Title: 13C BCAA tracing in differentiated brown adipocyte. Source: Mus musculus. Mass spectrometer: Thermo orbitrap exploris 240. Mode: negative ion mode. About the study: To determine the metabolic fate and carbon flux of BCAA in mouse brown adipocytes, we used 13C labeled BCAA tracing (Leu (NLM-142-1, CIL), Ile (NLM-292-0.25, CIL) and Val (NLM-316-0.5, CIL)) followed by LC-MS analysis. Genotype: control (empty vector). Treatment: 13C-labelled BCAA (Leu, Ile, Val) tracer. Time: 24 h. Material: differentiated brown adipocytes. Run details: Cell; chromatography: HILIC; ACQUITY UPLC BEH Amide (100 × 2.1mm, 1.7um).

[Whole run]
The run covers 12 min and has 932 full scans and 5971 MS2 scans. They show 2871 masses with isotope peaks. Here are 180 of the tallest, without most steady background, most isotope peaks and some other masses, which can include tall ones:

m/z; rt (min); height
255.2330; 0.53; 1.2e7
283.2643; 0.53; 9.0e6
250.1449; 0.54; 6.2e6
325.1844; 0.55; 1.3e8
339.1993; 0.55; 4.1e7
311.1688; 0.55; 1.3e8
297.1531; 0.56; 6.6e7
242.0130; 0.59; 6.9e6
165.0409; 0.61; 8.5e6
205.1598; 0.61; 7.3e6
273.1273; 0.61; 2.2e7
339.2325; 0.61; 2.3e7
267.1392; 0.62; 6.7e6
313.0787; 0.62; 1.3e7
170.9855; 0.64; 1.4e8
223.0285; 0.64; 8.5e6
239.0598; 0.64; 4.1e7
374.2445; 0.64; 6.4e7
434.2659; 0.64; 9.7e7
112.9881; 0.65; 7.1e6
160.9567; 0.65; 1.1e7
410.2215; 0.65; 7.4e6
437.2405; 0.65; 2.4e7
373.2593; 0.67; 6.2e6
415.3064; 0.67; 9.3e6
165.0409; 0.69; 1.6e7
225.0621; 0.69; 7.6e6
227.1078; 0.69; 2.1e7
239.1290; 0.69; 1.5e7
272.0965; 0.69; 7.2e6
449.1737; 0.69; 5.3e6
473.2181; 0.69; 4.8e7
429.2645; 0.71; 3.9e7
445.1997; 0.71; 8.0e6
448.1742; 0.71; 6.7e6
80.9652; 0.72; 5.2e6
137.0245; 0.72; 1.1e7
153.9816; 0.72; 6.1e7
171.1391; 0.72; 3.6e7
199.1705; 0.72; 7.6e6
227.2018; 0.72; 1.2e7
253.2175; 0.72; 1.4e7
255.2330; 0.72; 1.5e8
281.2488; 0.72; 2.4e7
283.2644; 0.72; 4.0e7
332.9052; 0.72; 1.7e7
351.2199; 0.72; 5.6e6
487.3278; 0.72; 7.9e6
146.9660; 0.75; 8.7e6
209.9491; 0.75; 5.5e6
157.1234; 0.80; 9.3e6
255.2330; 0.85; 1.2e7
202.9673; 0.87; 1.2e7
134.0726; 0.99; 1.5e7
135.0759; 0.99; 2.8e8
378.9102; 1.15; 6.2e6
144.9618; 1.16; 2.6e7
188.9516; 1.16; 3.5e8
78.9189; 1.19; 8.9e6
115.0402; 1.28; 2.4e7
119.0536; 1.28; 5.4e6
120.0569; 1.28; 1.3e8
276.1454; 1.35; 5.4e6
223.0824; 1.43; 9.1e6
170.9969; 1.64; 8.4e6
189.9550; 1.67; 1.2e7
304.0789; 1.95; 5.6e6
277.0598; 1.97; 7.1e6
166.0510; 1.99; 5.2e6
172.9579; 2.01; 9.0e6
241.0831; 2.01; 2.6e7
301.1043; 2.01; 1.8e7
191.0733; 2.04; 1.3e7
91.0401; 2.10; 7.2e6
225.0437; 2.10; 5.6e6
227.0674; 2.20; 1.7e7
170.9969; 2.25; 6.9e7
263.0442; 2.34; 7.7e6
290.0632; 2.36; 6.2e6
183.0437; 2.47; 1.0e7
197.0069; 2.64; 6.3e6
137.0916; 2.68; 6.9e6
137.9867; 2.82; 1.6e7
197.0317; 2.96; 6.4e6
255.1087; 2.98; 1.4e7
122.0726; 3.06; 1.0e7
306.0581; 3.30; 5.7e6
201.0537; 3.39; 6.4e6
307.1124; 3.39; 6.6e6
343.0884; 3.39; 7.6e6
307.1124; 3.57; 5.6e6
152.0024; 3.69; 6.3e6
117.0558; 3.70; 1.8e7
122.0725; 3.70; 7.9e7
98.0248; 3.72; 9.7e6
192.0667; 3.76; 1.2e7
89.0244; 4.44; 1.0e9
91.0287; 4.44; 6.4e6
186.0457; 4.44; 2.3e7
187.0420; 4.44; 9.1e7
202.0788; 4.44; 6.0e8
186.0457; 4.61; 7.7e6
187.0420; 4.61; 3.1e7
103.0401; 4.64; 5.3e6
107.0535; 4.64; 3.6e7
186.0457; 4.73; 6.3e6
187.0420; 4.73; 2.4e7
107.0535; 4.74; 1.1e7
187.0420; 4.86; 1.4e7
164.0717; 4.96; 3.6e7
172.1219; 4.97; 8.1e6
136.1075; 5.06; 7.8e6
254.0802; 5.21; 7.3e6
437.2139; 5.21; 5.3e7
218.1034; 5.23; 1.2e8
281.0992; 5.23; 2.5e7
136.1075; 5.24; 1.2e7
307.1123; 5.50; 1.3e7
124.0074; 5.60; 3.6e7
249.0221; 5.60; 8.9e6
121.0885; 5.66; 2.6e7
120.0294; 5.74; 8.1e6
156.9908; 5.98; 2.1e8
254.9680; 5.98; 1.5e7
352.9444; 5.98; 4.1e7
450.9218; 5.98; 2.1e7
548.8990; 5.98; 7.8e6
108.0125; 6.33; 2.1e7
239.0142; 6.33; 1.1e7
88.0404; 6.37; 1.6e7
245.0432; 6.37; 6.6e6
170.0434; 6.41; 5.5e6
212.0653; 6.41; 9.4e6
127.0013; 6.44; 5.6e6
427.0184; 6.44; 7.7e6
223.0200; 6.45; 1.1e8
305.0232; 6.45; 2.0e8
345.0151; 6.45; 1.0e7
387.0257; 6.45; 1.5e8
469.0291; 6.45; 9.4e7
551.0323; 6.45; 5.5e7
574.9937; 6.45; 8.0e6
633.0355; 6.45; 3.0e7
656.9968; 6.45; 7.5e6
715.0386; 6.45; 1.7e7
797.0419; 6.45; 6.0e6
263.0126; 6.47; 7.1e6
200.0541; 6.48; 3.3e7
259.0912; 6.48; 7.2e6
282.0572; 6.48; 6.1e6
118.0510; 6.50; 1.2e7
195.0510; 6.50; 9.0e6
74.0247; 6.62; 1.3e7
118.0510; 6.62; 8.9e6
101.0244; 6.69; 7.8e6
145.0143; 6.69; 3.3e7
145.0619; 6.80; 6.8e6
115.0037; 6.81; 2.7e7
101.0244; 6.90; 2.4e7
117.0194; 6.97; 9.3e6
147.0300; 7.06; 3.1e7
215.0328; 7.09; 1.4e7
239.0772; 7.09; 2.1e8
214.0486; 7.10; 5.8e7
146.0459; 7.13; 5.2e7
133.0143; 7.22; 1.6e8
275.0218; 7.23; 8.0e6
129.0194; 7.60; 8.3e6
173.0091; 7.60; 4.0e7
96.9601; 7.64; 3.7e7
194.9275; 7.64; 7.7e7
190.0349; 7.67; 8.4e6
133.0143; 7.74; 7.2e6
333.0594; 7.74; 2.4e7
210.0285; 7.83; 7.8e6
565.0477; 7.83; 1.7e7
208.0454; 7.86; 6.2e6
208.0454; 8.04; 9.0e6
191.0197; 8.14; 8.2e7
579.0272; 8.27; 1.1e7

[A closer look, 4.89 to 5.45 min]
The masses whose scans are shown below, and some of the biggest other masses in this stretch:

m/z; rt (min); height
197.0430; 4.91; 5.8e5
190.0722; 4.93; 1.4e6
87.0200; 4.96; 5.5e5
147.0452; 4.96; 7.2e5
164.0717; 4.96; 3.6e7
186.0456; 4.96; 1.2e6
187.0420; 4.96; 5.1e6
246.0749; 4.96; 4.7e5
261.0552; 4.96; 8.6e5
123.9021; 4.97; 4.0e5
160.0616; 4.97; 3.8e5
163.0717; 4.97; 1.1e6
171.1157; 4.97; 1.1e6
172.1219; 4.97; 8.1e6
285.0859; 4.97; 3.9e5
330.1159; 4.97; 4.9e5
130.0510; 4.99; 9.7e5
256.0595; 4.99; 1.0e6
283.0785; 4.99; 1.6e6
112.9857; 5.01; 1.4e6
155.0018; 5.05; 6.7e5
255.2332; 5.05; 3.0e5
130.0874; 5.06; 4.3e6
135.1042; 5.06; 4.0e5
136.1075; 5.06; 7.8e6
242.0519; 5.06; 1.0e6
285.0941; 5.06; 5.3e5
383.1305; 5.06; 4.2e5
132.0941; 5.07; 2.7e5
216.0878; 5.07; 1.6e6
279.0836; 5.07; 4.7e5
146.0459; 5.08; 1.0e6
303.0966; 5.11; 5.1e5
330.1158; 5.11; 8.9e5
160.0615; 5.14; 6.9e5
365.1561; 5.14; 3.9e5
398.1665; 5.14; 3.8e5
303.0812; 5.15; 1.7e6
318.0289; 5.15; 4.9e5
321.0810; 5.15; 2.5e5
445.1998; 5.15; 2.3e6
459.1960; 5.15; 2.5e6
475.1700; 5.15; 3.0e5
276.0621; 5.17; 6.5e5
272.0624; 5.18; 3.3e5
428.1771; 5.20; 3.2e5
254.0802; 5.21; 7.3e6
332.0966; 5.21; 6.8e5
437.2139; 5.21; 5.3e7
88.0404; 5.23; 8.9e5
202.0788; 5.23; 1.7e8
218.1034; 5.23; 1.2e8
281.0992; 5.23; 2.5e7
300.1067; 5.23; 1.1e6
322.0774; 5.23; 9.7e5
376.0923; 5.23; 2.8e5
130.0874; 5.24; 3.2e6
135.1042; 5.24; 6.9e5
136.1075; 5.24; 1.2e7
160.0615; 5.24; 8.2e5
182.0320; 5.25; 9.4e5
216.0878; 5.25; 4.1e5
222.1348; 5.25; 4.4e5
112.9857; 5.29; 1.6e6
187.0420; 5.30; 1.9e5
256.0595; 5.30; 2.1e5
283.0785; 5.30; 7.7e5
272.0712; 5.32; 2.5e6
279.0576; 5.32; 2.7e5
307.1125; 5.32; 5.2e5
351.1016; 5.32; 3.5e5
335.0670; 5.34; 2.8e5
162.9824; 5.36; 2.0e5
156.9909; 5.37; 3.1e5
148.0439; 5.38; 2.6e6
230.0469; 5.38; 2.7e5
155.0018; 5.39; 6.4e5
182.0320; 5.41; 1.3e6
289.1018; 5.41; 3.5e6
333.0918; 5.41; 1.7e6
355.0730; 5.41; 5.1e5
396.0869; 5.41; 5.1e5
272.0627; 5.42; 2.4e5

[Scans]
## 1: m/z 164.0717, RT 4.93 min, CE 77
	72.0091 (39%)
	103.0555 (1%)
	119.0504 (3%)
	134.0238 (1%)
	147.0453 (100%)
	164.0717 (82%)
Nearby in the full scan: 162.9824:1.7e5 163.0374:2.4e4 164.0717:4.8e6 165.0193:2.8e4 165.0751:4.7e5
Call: The ion is C9H10NO2-. (p = 1.00). Class: Carboxylic acids and derivatives.
Assigned peaks:
  164.0717: precursor
  147.0453: C9H7O2- (loss of NH3)
  72.0091: C2H2NO2- (loss of C7H8)

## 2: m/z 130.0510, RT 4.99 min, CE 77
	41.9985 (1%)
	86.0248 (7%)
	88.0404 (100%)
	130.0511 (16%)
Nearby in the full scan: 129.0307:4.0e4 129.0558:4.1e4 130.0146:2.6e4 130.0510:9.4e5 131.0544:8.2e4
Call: The ion is C5H8NO3-. (p = 1.00). Class: Carboxylic acids and derivatives. May be an in-source fragment.
Assigned peaks:
  130.0511: precursor
  88.0404: C3H6NO2- (loss of C2H2O)
  86.0248: C3H4NO2- (loss of C2H4O)

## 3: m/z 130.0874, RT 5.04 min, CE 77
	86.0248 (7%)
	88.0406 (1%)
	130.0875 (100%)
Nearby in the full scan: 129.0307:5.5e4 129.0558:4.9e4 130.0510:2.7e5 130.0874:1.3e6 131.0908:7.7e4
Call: Likely formula C6H13NO2 ([M-H]-, ion C6H12NO2-). (p = 0.99). Class: Carboxylic acids and derivatives.
Assigned peaks:
  130.0875: precursor
  88.0406: C3H6NO2- (loss of C3H6)
  86.0248: C3H4NO2- (loss of C3H8)

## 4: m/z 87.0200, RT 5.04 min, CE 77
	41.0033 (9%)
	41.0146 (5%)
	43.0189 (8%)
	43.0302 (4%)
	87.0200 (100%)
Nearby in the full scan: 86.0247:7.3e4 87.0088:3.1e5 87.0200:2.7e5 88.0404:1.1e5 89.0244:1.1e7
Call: The ion is C2H3N2O2-. The spectrum may be mixed.

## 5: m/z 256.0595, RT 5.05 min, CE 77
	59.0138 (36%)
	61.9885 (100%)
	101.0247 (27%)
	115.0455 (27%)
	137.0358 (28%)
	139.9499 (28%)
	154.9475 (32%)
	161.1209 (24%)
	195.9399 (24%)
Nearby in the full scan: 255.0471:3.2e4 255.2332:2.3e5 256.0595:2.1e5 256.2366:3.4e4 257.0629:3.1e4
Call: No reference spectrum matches. Formula: undetermined. Small ions: 101.0247 C4H5O3-, 59.0138 C2H3O2-.

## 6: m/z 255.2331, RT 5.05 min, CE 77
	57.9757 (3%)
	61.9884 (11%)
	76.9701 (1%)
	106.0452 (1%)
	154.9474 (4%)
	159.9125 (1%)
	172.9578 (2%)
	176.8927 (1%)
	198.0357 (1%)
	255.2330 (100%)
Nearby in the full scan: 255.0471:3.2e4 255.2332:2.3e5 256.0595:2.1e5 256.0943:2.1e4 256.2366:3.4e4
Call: The ion is C16H31O2-.

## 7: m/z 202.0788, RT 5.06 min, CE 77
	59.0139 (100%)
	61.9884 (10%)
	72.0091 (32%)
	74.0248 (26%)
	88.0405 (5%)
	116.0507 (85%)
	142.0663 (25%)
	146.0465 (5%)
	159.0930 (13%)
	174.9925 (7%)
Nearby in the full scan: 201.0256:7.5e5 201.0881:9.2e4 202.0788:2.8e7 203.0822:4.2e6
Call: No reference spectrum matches. Formula: undetermined.

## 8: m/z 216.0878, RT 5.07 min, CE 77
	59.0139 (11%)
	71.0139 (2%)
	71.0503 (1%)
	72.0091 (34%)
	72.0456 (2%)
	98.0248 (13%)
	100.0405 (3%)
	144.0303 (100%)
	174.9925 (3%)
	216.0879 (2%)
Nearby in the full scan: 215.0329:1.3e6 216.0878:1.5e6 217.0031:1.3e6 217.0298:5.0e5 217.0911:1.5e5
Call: Likely formula C9H15NO5 ([M-H]-, ion C9H14NO5-). (p = 0.93).
Assigned peaks:
  216.0879: precursor
  144.0303: C5H6NO4- (loss of C4H8O)
  98.0248: C4H4NO2- (loss of C5H10O3)
  72.0091: C2H2NO2- (loss of C7H12O3)
  59.0139: C2H3O2- (loss of C7H11NO3)

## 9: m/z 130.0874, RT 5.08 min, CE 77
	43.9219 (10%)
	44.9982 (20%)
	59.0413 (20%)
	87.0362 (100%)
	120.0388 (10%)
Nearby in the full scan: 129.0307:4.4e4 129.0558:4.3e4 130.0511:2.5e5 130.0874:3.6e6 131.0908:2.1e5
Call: Likely formula C6H13NO2 ([M-H]-, ion C6H12NO2-). Some main peaks are unassigned, so the spectrum may be mixed.

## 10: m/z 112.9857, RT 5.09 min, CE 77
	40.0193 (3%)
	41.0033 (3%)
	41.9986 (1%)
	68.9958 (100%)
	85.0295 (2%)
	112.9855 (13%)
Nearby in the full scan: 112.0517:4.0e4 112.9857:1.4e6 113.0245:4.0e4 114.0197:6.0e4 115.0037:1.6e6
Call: Likely Trifluoroacetic acid, O=C(O)C(F)(F)F (C2HF3O2, [M-H]-). (p = 0.82).
Possible structures for C2HF3O2 [M-H]- (probability):
  Trifluoroacetic acid, O=C(O)C(F)(F)F 82%
  something else 18%
Assigned peaks:
  112.9855: precursor
  68.9958: CF3- (loss of CO2)

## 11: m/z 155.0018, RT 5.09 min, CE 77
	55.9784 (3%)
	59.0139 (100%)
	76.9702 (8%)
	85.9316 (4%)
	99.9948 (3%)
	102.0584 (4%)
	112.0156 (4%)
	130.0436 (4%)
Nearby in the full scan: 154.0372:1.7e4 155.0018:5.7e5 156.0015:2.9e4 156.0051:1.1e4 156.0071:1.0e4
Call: Best ion formula, uncertain: C3H7O5S-. A better scan would help confirm this. (p = 0.87).
Assigned peaks:
  76.9702: CHO2S- (loss of C2H6O3)
  59.0139: C2H3O2- (loss of CH4O3S)

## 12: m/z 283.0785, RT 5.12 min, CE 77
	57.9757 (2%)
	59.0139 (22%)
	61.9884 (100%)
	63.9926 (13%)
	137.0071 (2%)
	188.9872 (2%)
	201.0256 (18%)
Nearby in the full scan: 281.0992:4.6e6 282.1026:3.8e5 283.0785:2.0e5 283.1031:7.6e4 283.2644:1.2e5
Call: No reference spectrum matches. Ranked ion formulas (unconfirmed): C8H15N2O9-, score 0.81. Small ions: 59.0139 C2H3O2-. The spectrum may be mixed.

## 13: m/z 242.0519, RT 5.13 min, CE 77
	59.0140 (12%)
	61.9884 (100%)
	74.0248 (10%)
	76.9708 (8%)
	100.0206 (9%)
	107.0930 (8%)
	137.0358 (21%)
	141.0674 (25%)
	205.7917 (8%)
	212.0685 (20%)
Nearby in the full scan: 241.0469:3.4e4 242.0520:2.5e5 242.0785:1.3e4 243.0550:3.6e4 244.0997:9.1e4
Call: Best ion formula, uncertain: C6H12NO9-. A better scan would help confirm this. (p = 0.82).
Assigned peaks:
  74.0248: C2H4NO2- (loss of C4H8O7)
  59.0140: C2H3O2- (loss of C4H9NO7)

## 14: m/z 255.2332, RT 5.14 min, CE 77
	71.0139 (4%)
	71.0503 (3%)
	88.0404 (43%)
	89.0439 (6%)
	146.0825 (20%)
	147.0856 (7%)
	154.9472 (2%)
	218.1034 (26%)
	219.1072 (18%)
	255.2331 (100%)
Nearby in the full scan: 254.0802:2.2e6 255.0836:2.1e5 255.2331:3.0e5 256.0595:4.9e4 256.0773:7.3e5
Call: Likely formula C16H32O2 ([M-H]-, ion C16H31O2-). Some main peaks are unassigned, so the spectrum may be mixed.

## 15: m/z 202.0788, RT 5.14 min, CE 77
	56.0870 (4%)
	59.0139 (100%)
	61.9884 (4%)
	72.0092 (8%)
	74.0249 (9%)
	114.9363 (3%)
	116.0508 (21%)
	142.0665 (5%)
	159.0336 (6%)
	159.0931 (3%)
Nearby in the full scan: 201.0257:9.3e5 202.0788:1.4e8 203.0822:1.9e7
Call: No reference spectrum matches. Formula: undetermined.

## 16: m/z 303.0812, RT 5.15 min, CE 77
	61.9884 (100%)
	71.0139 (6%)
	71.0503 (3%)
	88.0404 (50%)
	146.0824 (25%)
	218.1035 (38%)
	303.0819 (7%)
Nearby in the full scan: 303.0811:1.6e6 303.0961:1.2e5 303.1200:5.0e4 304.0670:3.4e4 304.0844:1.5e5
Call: The ion is C9H16N2NaO8-. This ion alone may not settle the call. (p = 0.94).
Assigned peaks:
  303.0819: precursor
  146.0824: C6H12NO3- (loss of C3H4NNaO5)
  88.0404: C3H6NO2-
  71.0139: C3H3O2-

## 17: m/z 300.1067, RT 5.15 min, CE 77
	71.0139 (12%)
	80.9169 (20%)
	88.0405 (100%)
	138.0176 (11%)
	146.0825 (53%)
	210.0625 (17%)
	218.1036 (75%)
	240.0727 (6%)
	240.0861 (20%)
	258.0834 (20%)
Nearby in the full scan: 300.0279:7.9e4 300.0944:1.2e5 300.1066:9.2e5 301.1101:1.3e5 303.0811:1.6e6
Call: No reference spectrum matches. Formula: undetermined. Mass differences fit C2H4O2 to 240.0861. Small ions: 146.0825 C6H12NO3-, 88.0405 C3H6NO2-, 71.0139 C3H3O2-.

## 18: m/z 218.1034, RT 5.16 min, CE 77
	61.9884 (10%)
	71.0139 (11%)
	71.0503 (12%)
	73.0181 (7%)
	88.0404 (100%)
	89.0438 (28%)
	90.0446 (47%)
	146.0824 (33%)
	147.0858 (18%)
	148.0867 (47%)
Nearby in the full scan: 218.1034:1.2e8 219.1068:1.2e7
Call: Likely pantothenic acid, CC(C)(CO)C(O)C(=O)NCCC(=O)O (C9H17NO5, [M-H]-). (p = 0.72). Class: Organooxygen compounds.
Possible structures for C9H17NO5 [M-H]- (probability):
  pantothenic acid, CC(C)(CO)C(O)C(=O)NCCC(=O)O 72%
  CC(C)(CO)C(O)C(=O)OCCC(N)=O 8%
  something else 20%
Assigned peaks:
  146.0824: C6H12NO3- (loss of C3H4O2)
  88.0404: C3H6NO2- (loss of C6H10O3)
  71.0503: C4H7O- (loss of C5H9NO4)
  71.0139: C3H3O2- (loss of C6H13NO3)

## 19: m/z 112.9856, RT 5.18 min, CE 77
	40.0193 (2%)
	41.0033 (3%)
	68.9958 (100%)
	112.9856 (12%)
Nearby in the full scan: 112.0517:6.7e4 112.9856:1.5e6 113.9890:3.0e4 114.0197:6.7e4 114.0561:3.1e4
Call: Likely Trifluoroacetic acid, O=C(O)C(F)(F)F (C2HF3O2, [M-H]-). (p = 0.82). Class: Carboxylic acids and derivatives.
Possible structures for C2HF3O2 [M-H]- (probability):
  Trifluoroacetic acid, O=C(O)C(F)(F)F 82%
  something else 18%
Assigned peaks:
  112.9856: precursor
  68.9958: CF3- (loss of CO2)

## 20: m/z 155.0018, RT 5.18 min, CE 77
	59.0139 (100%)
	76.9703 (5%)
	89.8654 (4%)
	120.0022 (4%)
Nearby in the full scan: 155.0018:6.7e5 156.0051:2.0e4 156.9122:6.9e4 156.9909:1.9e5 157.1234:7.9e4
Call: Best ion formula, uncertain: C3H7O5S-. A better scan would help confirm this. (p = 0.87).
Assigned peaks:
  76.9703: CHO2S- (loss of C2H6O3)
  59.0139: C2H3O2- (loss of CH4O3S)

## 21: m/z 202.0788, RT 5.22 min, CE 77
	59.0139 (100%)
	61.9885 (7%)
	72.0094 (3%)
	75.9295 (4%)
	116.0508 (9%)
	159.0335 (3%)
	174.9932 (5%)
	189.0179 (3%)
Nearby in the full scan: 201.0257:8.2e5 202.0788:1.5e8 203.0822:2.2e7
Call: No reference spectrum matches. Formula: undetermined.

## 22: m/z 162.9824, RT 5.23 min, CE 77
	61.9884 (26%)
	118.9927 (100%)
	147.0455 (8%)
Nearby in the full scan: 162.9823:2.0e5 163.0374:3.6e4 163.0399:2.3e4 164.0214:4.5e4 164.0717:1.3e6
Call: Best ion formula, uncertain: C3F5O2-. (p = 0.85).
Assigned peaks:
  118.9927: C2F5- (loss of CO2)

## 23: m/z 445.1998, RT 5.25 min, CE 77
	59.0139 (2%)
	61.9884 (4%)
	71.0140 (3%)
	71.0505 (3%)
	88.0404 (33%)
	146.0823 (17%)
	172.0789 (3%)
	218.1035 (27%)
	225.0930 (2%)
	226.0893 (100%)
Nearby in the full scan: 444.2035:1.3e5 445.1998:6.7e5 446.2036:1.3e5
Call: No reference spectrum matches. Formula: undetermined. Small ions: 146.0823 C6H12NO3-, 88.0404 C3H6NO2-.

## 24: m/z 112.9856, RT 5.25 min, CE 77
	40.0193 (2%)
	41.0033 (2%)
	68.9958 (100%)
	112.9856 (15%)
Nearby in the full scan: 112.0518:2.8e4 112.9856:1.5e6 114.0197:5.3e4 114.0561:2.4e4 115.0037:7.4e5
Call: Likely Trifluoroacetic acid, O=C(O)C(F)(F)F (C2HF3O2, [M-H]-). (p = 0.82).
Possible structures for C2HF3O2 [M-H]- (probability):
  Trifluoroacetic acid, O=C(O)C(F)(F)F 82%
  something else 18%
Assigned peaks:
  112.9856: precursor
  68.9958: CF3- (loss of CO2)

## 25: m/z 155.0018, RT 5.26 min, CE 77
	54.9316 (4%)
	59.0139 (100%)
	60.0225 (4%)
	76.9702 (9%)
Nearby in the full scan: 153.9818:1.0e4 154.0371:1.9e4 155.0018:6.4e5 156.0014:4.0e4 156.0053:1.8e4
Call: Best ion formula, uncertain: C3H7O5S-. A better scan would help confirm this. (p = 0.85).
Assigned peaks:
  76.9702: CHO2S- (loss of C2H6O3)
  59.0139: C2H3O2- (loss of CH4O3S)

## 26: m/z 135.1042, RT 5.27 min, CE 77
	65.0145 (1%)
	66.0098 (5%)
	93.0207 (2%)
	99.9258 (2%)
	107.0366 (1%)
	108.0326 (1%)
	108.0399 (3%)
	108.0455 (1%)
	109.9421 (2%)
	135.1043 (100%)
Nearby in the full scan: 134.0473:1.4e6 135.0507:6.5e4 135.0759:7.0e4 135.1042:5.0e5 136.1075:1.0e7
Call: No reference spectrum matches. Formula: undetermined.

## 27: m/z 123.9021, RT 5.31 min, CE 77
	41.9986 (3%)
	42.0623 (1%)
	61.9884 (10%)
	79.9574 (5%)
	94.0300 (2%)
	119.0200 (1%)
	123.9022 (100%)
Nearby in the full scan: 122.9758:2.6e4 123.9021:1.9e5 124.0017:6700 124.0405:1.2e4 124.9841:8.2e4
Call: Likely inorganic or metal-containing ion. A better scan would help confirm this. (p = 0.78)

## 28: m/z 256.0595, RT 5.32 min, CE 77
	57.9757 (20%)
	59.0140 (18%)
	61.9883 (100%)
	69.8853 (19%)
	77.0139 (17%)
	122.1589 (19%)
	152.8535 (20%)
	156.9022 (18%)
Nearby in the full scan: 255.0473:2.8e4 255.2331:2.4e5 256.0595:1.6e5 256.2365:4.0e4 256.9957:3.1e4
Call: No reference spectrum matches. Ranked ion formulas (unconfirmed): C8H15ClNO6-, score 0.28. Small ions: 59.0140 C2H3O2-.

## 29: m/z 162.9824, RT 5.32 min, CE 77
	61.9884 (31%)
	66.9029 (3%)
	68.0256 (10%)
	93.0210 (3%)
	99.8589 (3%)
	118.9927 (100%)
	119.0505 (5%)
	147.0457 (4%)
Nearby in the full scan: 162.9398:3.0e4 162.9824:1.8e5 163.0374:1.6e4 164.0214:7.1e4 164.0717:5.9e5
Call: Best ion formula, uncertain: C3F5O2-. (p = 0.87).
Assigned peaks:
  118.9927: C2F5- (loss of CO2)

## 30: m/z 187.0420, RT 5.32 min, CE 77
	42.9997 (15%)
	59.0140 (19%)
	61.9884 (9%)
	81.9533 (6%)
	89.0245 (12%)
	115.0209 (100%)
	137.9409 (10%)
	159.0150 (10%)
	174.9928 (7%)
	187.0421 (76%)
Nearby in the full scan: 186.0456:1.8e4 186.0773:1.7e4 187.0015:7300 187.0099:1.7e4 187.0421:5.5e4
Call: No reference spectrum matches. Formula: undetermined. Small ions: 89.0245 C3H5O3-, 59.0140 C2H3O2-.

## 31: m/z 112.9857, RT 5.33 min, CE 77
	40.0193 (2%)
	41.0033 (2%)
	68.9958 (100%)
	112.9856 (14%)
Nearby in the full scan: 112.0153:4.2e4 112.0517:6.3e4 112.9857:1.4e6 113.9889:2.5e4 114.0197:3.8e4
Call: Likely Trifluoroacetic acid, O=C(O)C(F)(F)F (C2HF3O2, [M-H]-). (p = 0.82). Class: Carboxylic acids and derivatives.
Possible structures for C2HF3O2 [M-H]- (probability):
  Trifluoroacetic acid, O=C(O)C(F)(F)F 82%
  something else 18%
Assigned peaks:
  112.9856: precursor
  68.9958: CF3- (loss of CO2)

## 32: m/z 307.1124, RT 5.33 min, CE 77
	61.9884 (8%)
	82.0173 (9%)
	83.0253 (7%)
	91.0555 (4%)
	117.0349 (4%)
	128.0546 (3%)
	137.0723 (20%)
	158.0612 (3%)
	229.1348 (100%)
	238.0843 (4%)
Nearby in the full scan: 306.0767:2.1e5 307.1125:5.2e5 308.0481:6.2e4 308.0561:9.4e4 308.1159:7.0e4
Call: Likely benzylpenilloic acid, CC1(C)SC(CNC(=O)Cc2ccccc2)NC1C(=O)O (C15H20N2O3S, [M-H]-). (p = 0.72). Class: Carboxylic acids and derivatives.
Possible structures for C15H20N2O3S [M-H]- (probability):
  benzylpenilloic acid, CC1(C)SC(CNC(=O)Cc2ccccc2)NC1C(=O)O 72%
  something else 28%
Assigned peaks:
  229.1348: C14H17N2O- (loss of CH2O2S)
  137.0723: C7H9N2O- (loss of C8H10O2S)
  117.0349: C8H5O- (loss of C7H14N2O2S)
  91.0555: C7H7-
  83.0253: C3H3N2O-

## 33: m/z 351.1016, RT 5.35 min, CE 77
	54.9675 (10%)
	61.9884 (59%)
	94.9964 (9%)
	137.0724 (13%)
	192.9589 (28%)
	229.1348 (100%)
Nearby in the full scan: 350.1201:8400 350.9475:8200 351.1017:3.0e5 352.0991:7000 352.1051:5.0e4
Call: Best ion formula, uncertain: C16H19N2O5S-. This ion alone may not settle the call. (p = 0.59).
Assigned peaks:
  229.1348: C14H17N2O- (loss of C2H2O4S)
  137.0724: C7H9N2O-
  94.9964: C5H3S-

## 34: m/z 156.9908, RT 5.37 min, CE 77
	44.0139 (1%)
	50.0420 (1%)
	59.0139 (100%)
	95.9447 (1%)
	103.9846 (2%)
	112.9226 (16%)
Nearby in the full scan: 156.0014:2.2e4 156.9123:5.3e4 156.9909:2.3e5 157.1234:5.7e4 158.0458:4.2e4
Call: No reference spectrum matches. Formula: undetermined. Mass differences fit H3PO4 to 59.0139. Small ions: 59.0139 C2H3O2-.

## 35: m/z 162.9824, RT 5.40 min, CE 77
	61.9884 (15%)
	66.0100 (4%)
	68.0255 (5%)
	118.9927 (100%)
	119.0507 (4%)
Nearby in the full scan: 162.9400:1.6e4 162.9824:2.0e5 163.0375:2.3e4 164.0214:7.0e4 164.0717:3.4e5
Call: Best ion formula, uncertain: C3F5O2-. (p = 0.87).
Assigned peaks:
  118.9927: C2F5- (loss of CO2)

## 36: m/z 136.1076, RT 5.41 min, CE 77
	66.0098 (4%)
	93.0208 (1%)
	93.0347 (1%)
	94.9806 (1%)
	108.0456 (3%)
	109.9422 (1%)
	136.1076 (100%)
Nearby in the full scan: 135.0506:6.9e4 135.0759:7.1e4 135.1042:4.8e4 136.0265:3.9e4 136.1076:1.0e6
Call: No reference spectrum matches. Formula: undetermined.

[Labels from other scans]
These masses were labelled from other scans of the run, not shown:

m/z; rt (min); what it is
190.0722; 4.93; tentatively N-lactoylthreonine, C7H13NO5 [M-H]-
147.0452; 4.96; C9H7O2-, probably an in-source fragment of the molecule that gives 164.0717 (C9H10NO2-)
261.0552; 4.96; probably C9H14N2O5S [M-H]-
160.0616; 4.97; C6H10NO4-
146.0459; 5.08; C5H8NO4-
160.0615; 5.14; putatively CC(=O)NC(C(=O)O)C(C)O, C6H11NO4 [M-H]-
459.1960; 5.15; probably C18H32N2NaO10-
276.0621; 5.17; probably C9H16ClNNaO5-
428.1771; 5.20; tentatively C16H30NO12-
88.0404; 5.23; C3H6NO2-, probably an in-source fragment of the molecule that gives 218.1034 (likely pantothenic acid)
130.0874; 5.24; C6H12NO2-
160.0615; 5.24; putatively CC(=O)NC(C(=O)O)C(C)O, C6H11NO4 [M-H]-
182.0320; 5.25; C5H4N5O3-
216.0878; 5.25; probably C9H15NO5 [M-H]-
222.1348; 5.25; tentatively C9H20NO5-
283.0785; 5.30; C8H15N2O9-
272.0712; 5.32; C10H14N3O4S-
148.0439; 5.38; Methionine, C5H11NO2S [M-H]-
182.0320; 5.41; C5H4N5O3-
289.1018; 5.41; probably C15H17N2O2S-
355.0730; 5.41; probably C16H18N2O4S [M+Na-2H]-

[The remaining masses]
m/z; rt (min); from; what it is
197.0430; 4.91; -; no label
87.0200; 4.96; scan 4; probably C2H3N2O2- (the spectrum may be mixed)
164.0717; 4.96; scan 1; C9H10NO2-
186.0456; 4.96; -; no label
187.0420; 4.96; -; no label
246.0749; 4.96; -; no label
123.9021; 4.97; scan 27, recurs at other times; probably an inorganic or metal-containing ion (perhaps background, or a peak's tail)
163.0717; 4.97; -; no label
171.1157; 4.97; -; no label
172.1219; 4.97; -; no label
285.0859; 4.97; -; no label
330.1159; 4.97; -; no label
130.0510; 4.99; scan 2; C5H8NO3-
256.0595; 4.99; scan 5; no label
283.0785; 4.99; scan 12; no label
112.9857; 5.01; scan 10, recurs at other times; likely Trifluoroacetic acid, C2HF3O2 [M-H]-, usually a lab contaminant (perhaps background, or a peak's tail)
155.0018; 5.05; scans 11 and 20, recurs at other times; tentatively C3H7O5S- (perhaps background, or a peak's tail)
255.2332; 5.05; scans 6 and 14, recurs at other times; probably C16H32O2 [M-H]- (the spectrum may be mixed) (perhaps background, or a peak's tail)
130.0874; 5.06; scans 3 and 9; probably C6H13NO2 [M-H]-
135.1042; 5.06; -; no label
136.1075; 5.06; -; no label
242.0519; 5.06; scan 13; tentatively C6H12NO9-
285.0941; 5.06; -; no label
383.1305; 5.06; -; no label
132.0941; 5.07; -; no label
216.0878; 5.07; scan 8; probably C9H15NO5 [M-H]-
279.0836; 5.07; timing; probably [M+NO3]- of the molecule that gives 216.0878 (C9H15NO5)
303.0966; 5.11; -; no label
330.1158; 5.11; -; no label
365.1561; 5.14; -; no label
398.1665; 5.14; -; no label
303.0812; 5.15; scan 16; probably C9H16N2NaO8-
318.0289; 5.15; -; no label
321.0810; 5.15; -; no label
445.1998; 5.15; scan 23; no label
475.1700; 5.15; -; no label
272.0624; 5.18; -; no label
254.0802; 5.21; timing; probably [M+Cl]- of the molecule that gives 218.1034 (likely pantothenic acid)
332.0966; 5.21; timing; probably [M+CF3COO]- of the molecule that gives 218.1034 (likely pantothenic acid)
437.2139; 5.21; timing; probably [2M-H]- of the molecule that gives 218.1034 (likely pantothenic acid)
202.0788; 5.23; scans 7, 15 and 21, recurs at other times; no label (perhaps background, or a peak's tail)
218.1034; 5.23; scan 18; likely pantothenic acid, C9H17NO5 [M-H]-
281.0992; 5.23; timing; probably [M+NO3]- of the molecule that gives 218.1034 (likely pantothenic acid)
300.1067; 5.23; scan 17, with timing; probably [M-H+CH3COONa]- of the molecule that gives 218.1034 (likely pantothenic acid)
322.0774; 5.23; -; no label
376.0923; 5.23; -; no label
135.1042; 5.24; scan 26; no label
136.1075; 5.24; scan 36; no label
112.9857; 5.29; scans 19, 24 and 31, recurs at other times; likely Trifluoroacetic acid, C2HF3O2 [M-H]-, usually a lab contaminant (perhaps background, or a peak's tail)
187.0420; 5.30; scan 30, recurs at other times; no label (perhaps background, or a peak's tail)
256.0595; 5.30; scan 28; no label
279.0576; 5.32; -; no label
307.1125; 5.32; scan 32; likely benzylpenilloic acid, C15H20N2O3S [M-H]-
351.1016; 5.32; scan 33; tentatively C16H19N2O5S-
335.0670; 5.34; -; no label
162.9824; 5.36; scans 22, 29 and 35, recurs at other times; tentatively C3F5O2- (perhaps background, or a peak's tail)
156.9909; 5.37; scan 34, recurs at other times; no label (perhaps background, or a peak's tail)
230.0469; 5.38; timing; probably [M-H+CH3COONa]- of the molecule that gives 148.0439 (Methionine)
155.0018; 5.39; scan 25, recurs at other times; tentatively C3H7O5S- (perhaps background, or a peak's tail)
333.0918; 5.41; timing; probably [M-H]- of the molecule that gives 355.0730 (C16H18N2O4S)
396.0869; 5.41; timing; probably [M+NO3]- of the molecule that gives 355.0730 (C16H18N2O4S)
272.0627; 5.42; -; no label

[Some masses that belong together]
- At 5.07 min, 2 masses probably come from one molecule, C9H15NO5: 216.0878 [M-H]- and 279.0836 [M+NO3]-.
- At 5.23 min, 7 masses probably come from one molecule, likely pantothenic acid (C9H17NO5): 218.1034 [M-H]-, 254.0802 [M+Cl]-, 281.0992 [M+NO3]-, 300.1067 [M-H+CH3COONa]-, 332.0966 [M+CF3COO]-, 437.2139 [2M-H]- and 88.0404 fragment.
- At 5.38 min, 2 masses probably come from one molecule, Methionine (C5H11NO2S): 148.0439 [M-H]- and 230.0469 [M-H+CH3COONa]-.
- At 5.41 min, 3 masses probably come from one molecule, C16H18N2O4S: 355.0730 [M+Na-2H]-, 333.0918 [M-H]- and 396.0869 [M+NO3]-.